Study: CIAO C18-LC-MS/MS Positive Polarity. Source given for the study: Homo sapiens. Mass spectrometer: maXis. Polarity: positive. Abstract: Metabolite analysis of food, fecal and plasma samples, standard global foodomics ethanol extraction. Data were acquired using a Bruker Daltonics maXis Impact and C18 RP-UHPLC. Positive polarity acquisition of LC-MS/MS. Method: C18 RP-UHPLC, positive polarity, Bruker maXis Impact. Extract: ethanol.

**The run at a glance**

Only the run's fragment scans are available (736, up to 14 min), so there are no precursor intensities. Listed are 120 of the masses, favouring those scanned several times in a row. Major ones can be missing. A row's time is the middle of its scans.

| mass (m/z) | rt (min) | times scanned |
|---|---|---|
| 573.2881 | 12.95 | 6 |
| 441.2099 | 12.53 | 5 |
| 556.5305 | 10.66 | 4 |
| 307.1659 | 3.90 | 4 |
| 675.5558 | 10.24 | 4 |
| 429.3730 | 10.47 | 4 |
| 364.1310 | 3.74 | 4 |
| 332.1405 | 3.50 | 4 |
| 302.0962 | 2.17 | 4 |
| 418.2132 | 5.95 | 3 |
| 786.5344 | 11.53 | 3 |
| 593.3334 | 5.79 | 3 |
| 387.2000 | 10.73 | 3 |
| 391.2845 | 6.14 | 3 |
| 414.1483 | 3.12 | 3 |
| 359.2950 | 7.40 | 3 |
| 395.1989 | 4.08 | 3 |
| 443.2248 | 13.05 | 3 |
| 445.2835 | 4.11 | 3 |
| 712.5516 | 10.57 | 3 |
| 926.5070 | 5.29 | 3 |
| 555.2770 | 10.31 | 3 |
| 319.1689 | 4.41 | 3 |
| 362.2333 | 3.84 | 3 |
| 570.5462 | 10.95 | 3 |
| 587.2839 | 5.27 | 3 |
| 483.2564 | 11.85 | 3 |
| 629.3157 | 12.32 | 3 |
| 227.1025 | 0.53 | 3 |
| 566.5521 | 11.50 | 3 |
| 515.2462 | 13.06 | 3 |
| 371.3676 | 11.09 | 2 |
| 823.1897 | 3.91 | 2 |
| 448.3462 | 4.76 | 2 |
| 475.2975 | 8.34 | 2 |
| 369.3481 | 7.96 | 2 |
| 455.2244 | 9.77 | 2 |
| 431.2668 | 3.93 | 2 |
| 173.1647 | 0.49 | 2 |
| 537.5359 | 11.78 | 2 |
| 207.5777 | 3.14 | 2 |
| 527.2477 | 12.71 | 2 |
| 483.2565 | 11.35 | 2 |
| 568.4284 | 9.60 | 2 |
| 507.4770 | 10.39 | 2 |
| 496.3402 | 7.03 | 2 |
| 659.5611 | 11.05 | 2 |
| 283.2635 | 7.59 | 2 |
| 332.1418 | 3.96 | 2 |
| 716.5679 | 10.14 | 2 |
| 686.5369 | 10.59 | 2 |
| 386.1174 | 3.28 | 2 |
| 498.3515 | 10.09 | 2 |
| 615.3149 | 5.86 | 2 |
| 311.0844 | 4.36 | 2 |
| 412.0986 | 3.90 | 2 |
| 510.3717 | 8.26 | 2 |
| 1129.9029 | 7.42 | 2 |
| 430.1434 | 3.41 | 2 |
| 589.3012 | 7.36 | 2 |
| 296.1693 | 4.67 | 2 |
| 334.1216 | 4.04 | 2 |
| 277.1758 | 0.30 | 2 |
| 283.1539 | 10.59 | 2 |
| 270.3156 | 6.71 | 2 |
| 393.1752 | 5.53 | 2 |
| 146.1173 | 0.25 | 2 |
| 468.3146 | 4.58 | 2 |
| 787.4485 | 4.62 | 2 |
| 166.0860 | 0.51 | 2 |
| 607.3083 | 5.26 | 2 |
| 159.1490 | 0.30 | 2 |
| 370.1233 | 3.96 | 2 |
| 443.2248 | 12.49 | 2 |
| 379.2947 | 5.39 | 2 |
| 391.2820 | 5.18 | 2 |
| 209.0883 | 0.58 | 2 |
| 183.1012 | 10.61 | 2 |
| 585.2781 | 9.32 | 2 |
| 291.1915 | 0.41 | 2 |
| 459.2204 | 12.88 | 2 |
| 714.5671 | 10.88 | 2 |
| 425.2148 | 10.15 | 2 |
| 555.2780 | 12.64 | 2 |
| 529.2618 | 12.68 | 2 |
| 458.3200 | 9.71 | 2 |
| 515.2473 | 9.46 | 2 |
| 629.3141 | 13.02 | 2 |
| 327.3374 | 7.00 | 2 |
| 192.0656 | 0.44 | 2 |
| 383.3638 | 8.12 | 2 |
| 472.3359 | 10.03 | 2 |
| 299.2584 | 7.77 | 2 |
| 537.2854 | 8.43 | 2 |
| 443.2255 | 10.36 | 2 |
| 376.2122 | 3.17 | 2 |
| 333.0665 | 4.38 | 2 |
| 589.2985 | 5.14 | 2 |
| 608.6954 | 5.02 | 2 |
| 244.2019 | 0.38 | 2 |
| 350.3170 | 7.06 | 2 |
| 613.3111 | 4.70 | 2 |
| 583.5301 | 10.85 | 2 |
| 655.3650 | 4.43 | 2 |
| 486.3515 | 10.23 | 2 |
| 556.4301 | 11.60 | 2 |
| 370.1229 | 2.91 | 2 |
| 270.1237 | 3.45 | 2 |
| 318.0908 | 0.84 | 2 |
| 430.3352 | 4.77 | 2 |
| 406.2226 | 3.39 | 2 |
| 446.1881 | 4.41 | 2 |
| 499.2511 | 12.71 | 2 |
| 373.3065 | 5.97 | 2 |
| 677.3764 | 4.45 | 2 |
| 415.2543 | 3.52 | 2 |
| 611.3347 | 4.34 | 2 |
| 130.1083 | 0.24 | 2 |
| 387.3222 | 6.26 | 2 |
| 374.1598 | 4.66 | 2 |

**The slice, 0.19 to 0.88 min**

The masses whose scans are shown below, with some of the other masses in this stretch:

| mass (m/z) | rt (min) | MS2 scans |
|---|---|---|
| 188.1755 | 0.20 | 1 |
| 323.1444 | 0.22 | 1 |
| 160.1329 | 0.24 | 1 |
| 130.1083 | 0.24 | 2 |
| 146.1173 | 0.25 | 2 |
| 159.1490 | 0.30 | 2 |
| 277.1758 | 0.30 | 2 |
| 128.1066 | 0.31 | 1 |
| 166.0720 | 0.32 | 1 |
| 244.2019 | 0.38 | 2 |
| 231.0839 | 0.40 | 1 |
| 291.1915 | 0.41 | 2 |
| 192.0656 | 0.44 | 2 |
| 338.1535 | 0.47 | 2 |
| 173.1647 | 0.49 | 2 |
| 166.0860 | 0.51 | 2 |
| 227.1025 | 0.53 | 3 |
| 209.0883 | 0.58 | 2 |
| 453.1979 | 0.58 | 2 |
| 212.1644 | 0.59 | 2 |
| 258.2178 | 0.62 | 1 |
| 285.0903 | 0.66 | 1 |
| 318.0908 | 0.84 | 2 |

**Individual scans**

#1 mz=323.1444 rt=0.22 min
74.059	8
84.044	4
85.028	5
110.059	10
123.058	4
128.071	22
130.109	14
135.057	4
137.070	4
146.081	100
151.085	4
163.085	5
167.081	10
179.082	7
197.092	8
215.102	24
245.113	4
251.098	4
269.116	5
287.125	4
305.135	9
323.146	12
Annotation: Ion C12H23N2O8+, likely [M+H]+ of C12H22N2O8; structure open.
Peak assignments: 323.146 precursor; 305.135 C12H21N2O7+ (loss of H2O); 287.125 C12H19N2O6+ (loss of 2 H2O); 215.102 C9H15N2O4+; 197.092 C9H13N2O3+; 179.082 C9H11N2O2+; 167.081 C8H11N2O2+; 146.081 C6H12NO3+; 128.071 C6H10NO2+; 110.059 C6H8NO+; 85.028 C4H5O2+; 84.044 C4H6NO+; 74.059 C3H8NO+
Ranked candidates for C12H22N2O8 [M+H]+: 0.16 2'-deamino-2'-hydroxy-6'-dehydroparomamine, NC1CC(N)C(OC2OC(C=O)C(O)C(O)C2O)C(O)C1O; 0.84 not listed

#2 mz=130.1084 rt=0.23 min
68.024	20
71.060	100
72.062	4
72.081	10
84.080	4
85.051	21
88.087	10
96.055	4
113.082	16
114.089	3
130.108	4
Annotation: Ion C4H12N5+, likely [M+H]+ of C4H11N5; structure open. Likely class: Organonitrogen compounds.
Peak assignments: 130.108 precursor; 113.082 C4H9N4+ (loss of NH3); 88.087 C3H10N3+ (loss of CH2N2); 71.060 C3H7N2+ (loss of CH5N3)

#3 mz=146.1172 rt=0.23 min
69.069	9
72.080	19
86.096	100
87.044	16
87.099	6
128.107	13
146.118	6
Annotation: The ion is C7H16NO2+.
Peak assignments: 146.118 precursor; 128.107 C7H14NO+ (loss of H2O); 87.044 C4H7O2+ (loss of C3H9N); 86.096 C5H12N+ (loss of C2H4O2); 72.080 C4H10N+ (loss of C3H6O2); 69.069 C5H9+ (loss of C2H7NO2)

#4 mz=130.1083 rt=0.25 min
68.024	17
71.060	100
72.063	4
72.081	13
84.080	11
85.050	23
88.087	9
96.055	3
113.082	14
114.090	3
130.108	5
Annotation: Ion C4H12N5+, likely [M+H]+ of C4H11N5; structure open. Likely class: Organonitrogen compounds.
Peak assignments: 130.108 precursor; 113.082 C4H9N4+ (loss of NH3); 88.087 C3H10N3+ (loss of CH2N2); 71.060 C3H7N2+ (loss of CH5N3)

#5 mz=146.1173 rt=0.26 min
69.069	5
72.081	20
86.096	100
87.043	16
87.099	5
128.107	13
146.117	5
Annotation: The ion is C7H16NO2+.
Peak assignments: 146.117 precursor; 128.107 C7H14NO+ (loss of H2O); 87.043 C4H7O2+ (loss of C3H9N); 86.096 C5H12N+ (loss of C2H4O2); 72.081 C4H10N+ (loss of C3H6O2); 69.069 C5H9+ (loss of C2H7NO2)

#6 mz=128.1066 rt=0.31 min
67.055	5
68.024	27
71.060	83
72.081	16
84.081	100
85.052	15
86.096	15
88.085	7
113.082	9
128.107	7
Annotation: Best ion formula, uncertain: C7H14NO+.
Peak assignments: 128.107 precursor; 86.096 C5H12N+ (loss of C2H2O); 84.081 C5H10N+ (loss of C2H4O); 72.081 C4H10N+ (loss of C3H4O)
Ranked candidates for C7H13NO [M+H]+: 0.13 Nortropine, OC1CC2CCC(C1)N2; 0.03 1-(pyrrolidin-1-yl)propan-2-one, CC(=O)CN1CCCC1; 0.84 not listed

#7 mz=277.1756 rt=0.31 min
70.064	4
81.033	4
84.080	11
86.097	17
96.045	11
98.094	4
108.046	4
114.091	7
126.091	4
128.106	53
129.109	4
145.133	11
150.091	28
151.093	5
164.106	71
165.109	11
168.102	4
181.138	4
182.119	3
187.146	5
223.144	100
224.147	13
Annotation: Ion C12H25N2O5+, likely [M+H]+ of C12H24N2O5; structure open. Likely class: Organooxygen compounds.
Peak assignments: 223.144 C12H19N2O2+ (loss of 3 H2O); 168.102 C9H14NO2+; 164.106 C10H14NO+; 150.091 C9H12NO+; 145.133 C7H17N2O+; 128.106 C7H14NO+; 126.091 C7H12NO+; 114.091 C6H12NO+; 96.045 C5H6NO+; 86.097 C5H12N+; 84.080 C5H10N+; 81.033 C5H5O+
Ranked candidates for C12H24N2O5 [M+H]+: 0.15 CC(=O)NCCCCCNCC(=O)C(O)C(O)CO (in silico); 0.05 CC(=O)NCCCCCNCC1(O)OCC(O)C1O (in silico); 0.80 not listed

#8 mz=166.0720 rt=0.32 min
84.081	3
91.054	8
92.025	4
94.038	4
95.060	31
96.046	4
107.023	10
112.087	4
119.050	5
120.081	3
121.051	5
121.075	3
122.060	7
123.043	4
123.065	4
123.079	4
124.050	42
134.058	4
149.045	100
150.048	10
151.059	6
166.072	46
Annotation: Ion C6H8N5O+, likely [M+H]+ of C6H7N5O; structure open.
Peak assignments: 166.072 precursor; 149.045 C6H5N4O+ (loss of NH3); 124.050 C5H6N3O+ (loss of CH2N2); 121.051 C5H5N4+ (loss of CH3NO); 107.023 C5H3N2O+ (loss of CH5N3); 95.060 C5H7N2+ (loss of CHN3O)
Ranked candidates for C6H7N5O [M+H]+: 0.37 7-MeG, Cn1cnc2nc(N)nc(O)c21; 0.05 9-Methylguanine, Cn1cnc2c(O)nc(N)nc21; 0.58 not listed

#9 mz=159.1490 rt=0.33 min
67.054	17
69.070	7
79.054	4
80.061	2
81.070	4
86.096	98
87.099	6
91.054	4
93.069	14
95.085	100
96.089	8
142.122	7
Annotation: Ion C8H19N2O+, likely [M+H]+ of C8H18N2O; structure open.
Peak assignments: 142.122 C8H16NO+ (loss of NH3); 95.085 C7H11+; 86.096 C5H12N+ (loss of C3H7NO); 69.070 C5H9+ (loss of C3H10N2O); 67.054 C5H7+

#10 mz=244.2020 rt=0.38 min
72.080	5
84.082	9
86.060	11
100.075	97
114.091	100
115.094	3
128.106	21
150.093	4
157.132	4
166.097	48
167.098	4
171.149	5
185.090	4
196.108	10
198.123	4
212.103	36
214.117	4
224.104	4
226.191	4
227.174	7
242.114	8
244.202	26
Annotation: The ion is C12H26N3O2+.
Peak assignments: 244.202 precursor; 227.174 C12H23N2O2+ (loss of NH3); 226.191 C12H24N3O+ (loss of H2O); 171.149 C9H19N2O+ (loss of C3H7NO); 157.132 C8H17N2O+ (loss of C4H9NO); 128.106 C7H14NO+; 114.091 C6H12NO+; 100.075 C5H10NO+; 86.060 C4H8NO+; 72.080 C4H10N+

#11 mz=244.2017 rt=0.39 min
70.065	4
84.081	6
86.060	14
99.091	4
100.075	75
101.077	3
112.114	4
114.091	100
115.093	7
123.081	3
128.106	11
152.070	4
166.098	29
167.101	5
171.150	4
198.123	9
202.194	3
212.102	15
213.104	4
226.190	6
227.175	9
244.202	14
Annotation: The ion is C12H26N3O2+.
Peak assignments: 244.202 precursor; 227.175 C12H23N2O2+ (loss of NH3); 226.190 C12H24N3O+ (loss of H2O); 128.106 C7H14NO+; 114.091 C6H12NO+; 100.075 C5H10NO+; 86.060 C4H8NO+; 84.081 C5H10N+

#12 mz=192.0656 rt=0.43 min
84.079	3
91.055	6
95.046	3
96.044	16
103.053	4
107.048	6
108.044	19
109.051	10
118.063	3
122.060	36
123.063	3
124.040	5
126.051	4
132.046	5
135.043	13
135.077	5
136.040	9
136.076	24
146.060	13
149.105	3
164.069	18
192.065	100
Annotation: Ion C10H10NO3+, likely [M+H]+ of C10H9NO3; structure open.
Peak assignments: 192.065 precursor; 146.060 C9H8NO+ (loss of CH2O2); 136.076 C8H10NO+ (loss of C2O2); 135.043 C8H7O2+ (loss of C2H3NO); 124.040 C6H6NO2+ (loss of C4H4O); 122.060 C7H8NO+ (loss of C3H2O2); 109.051 C6H7NO+•; 108.044 C6H6NO+ (loss of C4H4O2); 107.048 C7H7O+ (loss of C3H3NO2); 103.053 C8H7+ (loss of C2H3NO3); 96.044 C5H6NO+ (loss of C5H4O2); 91.055 C7H7+

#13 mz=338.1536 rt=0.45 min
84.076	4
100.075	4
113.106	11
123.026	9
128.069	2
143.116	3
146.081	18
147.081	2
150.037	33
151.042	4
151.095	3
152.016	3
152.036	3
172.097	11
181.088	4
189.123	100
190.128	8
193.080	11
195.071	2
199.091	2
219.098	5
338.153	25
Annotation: Ion C16H24N3O3S+, likely [M+H]+ of C16H23N3O3S; structure open.
Peak assignments: 193.080 C10H13N2S+; 189.123 C8H17N2O3+; 172.097 C8H14NO3+; 150.037 C8H8NS+; 146.081 C6H12NO3+

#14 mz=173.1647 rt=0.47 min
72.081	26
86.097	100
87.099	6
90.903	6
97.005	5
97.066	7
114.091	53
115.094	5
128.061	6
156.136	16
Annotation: Ion C9H21N2O+, likely [M+H]+ of C9H20N2O; structure open.
Peak assignments: 114.091 C6H12NO+ (loss of C3H9N); 86.097 C5H12N+ (loss of C4H9NO); 72.081 C4H10N+

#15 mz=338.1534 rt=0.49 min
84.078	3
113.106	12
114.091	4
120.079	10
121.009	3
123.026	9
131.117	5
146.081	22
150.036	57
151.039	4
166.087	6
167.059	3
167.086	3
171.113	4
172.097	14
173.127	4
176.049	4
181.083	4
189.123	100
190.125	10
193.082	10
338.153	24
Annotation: Ion C16H24N3O3S+, likely [M+H]+ of C16H23N3O3S; structure open.
Peak assignments: 338.153 precursor; 189.123 C8H17N2O3+; 172.097 C8H14NO3+; 166.087 C9H12NO2+; 150.036 C8H8NS+; 146.081 C6H12NO3+; 131.117 C6H15N2O+

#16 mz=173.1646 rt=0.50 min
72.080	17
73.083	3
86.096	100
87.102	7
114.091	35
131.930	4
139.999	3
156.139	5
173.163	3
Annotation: Ion C9H21N2O+, likely [M+H]+ of C9H20N2O; structure open.
Peak assignments: 173.163 precursor; 156.139 C9H18NO+ (loss of NH3); 114.091 C6H12NO+ (loss of C3H9N); 86.096 C5H12N+ (loss of C4H9NO); 72.080 C4H10N+

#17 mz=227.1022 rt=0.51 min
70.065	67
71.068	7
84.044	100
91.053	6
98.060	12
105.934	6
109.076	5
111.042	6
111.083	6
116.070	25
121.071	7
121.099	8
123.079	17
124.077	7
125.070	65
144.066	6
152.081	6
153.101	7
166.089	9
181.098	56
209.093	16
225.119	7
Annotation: Ion C10H15N2O4+, likely [M+H]+ of C10H14N2O4; structure open.
Peak assignments: 153.101 C8H13N2O+ (loss of C2H2O3); 125.070 C6H9N2O+; 116.070 C5H10NO2+; 109.076 C6H9N2+; 98.060 C5H8NO+; 91.053 C7H7+; 84.044 C4H6NO+; 70.065 C4H8N+
Ranked candidates for C10H14N2O4 [M+H]+: 0.53 Cyclo(Pro-Glu), O=C(O)CCC1NC(=O)C2CCCN2C1=O; 0.04 CC(C(=O)O)N1CC(=O)N2CCCC2C1=O; 0.43 not listed

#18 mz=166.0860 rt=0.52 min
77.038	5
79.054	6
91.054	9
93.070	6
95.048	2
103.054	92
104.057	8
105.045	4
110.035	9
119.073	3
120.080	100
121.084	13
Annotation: Putatively Phenylalanine (C9H11NO2, [M+H]+): C(c1ccccc1)C(N)C(=O)O.
Peak assignments: 120.080 C8H10N+ phenylalanine immonium; 103.054 C8H7+ (loss of CH5NO2); 93.070 C7H9+ (piece *Cc1ccccc1); 91.054 C7H7+ benzyl/tropylium; 79.054 C6H7+ (piece *c1ccccc1)

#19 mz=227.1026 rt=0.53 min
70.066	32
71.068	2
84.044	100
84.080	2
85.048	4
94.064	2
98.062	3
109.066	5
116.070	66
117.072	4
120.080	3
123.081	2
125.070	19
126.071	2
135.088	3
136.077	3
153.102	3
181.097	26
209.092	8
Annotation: C10H14N2O4, seen as [M+H]+. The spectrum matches PyroGlu-Pro, N1C(=O)CCC1C(=O)N1CCCC1C(=O)O (MSI level 2). Regioisomers cannot be ruled out by MS2.
Peak assignments: 181.097 C9H13N2O2+ (loss of CH2O2); 125.070 C6H9N2O+; 116.070 C5H10NO2+; 84.044 C4H6NO+ (piece *C1CCC(=O)N1); 70.066 C4H8N+ pyrrolinium (proline/pyrrolidine immonium)

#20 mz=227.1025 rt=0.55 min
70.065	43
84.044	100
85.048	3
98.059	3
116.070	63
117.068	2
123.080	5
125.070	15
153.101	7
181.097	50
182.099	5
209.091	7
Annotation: Level 2: PyroGlu-Pro | C10H14N2O4 | [M+H]+ | C1CCC(C(=O)O)N1C(=O)C1CCC(=O)N1.
Peak assignments: 181.097 C9H13N2O2+ (loss of CH2O2); 125.070 C6H9N2O+; 116.070 C5H10NO2+; 84.044 C4H6NO+ (piece *C1CCC(=O)N1); 70.065 C4H8N+ pyrrolinium (proline/pyrrolidine immonium)

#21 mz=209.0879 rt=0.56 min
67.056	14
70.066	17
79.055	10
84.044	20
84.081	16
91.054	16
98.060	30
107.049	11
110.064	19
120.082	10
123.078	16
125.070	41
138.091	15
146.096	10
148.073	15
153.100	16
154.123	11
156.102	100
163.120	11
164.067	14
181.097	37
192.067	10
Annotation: Small ions: 156.102 C8H14NO2+, 146.096 C10H12N+, 138.091 C8H12NO+, 98.060 C5H8NO+, 84.044 C4H6NO+.

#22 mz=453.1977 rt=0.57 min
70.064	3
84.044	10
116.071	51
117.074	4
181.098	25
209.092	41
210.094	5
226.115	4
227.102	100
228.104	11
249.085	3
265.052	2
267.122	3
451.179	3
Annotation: Appears at about the same time as scan 19, and the two masses fit one molecule, C10H14N2O4, as [M+H]+ there and [2M+H]+ here. So this ion is probably C20H29N4O8+.
Peak assignments: 227.102 C10H15N2O4+; 181.098 C9H13N2O2+; 116.071 C5H10NO2+; 84.044 C4H6NO+

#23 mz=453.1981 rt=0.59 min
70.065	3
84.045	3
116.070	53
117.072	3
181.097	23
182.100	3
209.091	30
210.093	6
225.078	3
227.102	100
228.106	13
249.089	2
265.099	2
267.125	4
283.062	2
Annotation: Appears at about the same time as scan 19, and the two masses fit one molecule, C10H14N2O4, as [M+H]+ there and [2M+H]+ here. So this ion is probably C20H29N4O8+.
Peak assignments: 227.102 C10H15N2O4+; 181.097 C9H13N2O2+; 116.070 C5H10NO2+

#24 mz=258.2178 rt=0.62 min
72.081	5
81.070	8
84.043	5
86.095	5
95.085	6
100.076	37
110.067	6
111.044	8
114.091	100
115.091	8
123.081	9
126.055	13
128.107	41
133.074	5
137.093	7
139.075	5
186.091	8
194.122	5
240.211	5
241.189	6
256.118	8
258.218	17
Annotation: Ion C13H28N3O2+, likely [M+H]+ of C13H27N3O2; structure open.
Peak assignments: 258.218 precursor; 139.075 C8H11O2+; 128.107 C7H14NO+; 126.055 C6H8NO2+; 114.091 C6H12NO+; 111.044 C6H7O2+; 100.076 C5H10NO+; 95.085 C7H11+; 86.095 C5H12N+; 84.043 C4H6NO+; 81.070 C6H9+; 72.081 C4H10N+

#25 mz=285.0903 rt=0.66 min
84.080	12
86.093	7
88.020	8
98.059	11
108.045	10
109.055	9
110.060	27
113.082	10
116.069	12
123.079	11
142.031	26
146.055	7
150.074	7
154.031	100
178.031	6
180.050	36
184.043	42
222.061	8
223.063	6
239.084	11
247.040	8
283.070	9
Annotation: Best ion formula, uncertain: C12H17N2O4S+.
Peak assignments: 239.084 C11H15N2O2S+ (loss of CH2O2); 178.031 C9H8NOS+; 154.031 C7H8NOS+; 142.031 C6H8NOS+; 110.060 C6H8NO+; 108.045 C6H6NO+; 98.059 C5H8NO+; 84.080 C5H10N+

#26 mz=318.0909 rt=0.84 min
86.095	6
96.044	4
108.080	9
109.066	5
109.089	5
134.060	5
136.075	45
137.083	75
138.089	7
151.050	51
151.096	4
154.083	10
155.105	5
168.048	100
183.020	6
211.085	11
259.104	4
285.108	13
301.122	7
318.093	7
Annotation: C15H16N3O3S+ fits the precursor's mass; [M+H]+ of C15H15N3O3S. Structure not assigned.
Peak assignments: 318.093 precursor; 211.085 C13H11N2O+; 168.048 C8H10NOS+; 151.050 C7H7N2O2+; 137.083 C8H11NO+•; 136.075 C8H10NO+; 134.060 C8H8NO+; 108.080 C7H10N+; 96.044 C5H6NO+

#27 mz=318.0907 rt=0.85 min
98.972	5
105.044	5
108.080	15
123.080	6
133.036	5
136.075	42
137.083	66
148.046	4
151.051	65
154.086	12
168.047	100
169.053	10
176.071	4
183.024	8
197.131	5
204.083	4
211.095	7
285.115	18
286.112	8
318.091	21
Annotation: Small ions: 154.086 C8H12NO2+, 108.080 C7H10N+, 105.044 C6H5N2+.

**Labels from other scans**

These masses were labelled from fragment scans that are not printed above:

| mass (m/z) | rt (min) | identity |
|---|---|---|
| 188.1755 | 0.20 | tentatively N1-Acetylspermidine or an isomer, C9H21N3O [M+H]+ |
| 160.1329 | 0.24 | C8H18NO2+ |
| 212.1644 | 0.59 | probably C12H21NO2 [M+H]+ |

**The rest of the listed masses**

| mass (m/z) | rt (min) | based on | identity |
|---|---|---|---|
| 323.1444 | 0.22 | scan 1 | probably C12H22N2O8 [M+H]+ |
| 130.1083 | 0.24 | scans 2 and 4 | probably C4H11N5 [M+H]+ |
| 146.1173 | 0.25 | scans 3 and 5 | C7H16NO2+ |
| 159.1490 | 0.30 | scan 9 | probably C8H18N2O [M+H]+ |
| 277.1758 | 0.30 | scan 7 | probably C12H24N2O5 [M+H]+ |
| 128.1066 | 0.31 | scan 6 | tentatively C7H14NO+ |
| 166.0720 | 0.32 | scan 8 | probably C6H7N5O [M+H]+ |
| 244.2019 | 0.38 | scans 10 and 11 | C12H26N3O2+ |
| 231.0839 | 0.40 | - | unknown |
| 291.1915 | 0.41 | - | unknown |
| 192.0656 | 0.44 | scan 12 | probably C10H9NO3 [M+H]+ |
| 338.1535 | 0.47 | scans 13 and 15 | probably C16H23N3O3S [M+H]+ |
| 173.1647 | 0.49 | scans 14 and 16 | probably C9H20N2O [M+H]+ |
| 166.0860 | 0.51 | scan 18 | putatively Phenylalanine, C9H11NO2 [M+H]+ |
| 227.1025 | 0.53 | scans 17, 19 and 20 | putatively PyroGlu-Pro, C10H14N2O4 [M+H]+ |
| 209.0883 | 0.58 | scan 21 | unknown |
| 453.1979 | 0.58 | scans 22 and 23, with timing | probably [2M+H]+ of the molecule that gives 227.1025 (putatively PyroGlu-Pro) |
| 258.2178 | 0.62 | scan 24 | probably C13H27N3O2 [M+H]+ |
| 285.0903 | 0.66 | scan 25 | tentatively C12H17N2O4S+ |
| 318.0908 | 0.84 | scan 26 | probably C15H15N3O3S [M+H]+ |

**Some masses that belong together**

- At 0.53 min, 2 masses probably come from one molecule, putatively PyroGlu-Pro (C10H14N2O4): 227.1025 [M+H]+ and 453.1979 [2M+H]+.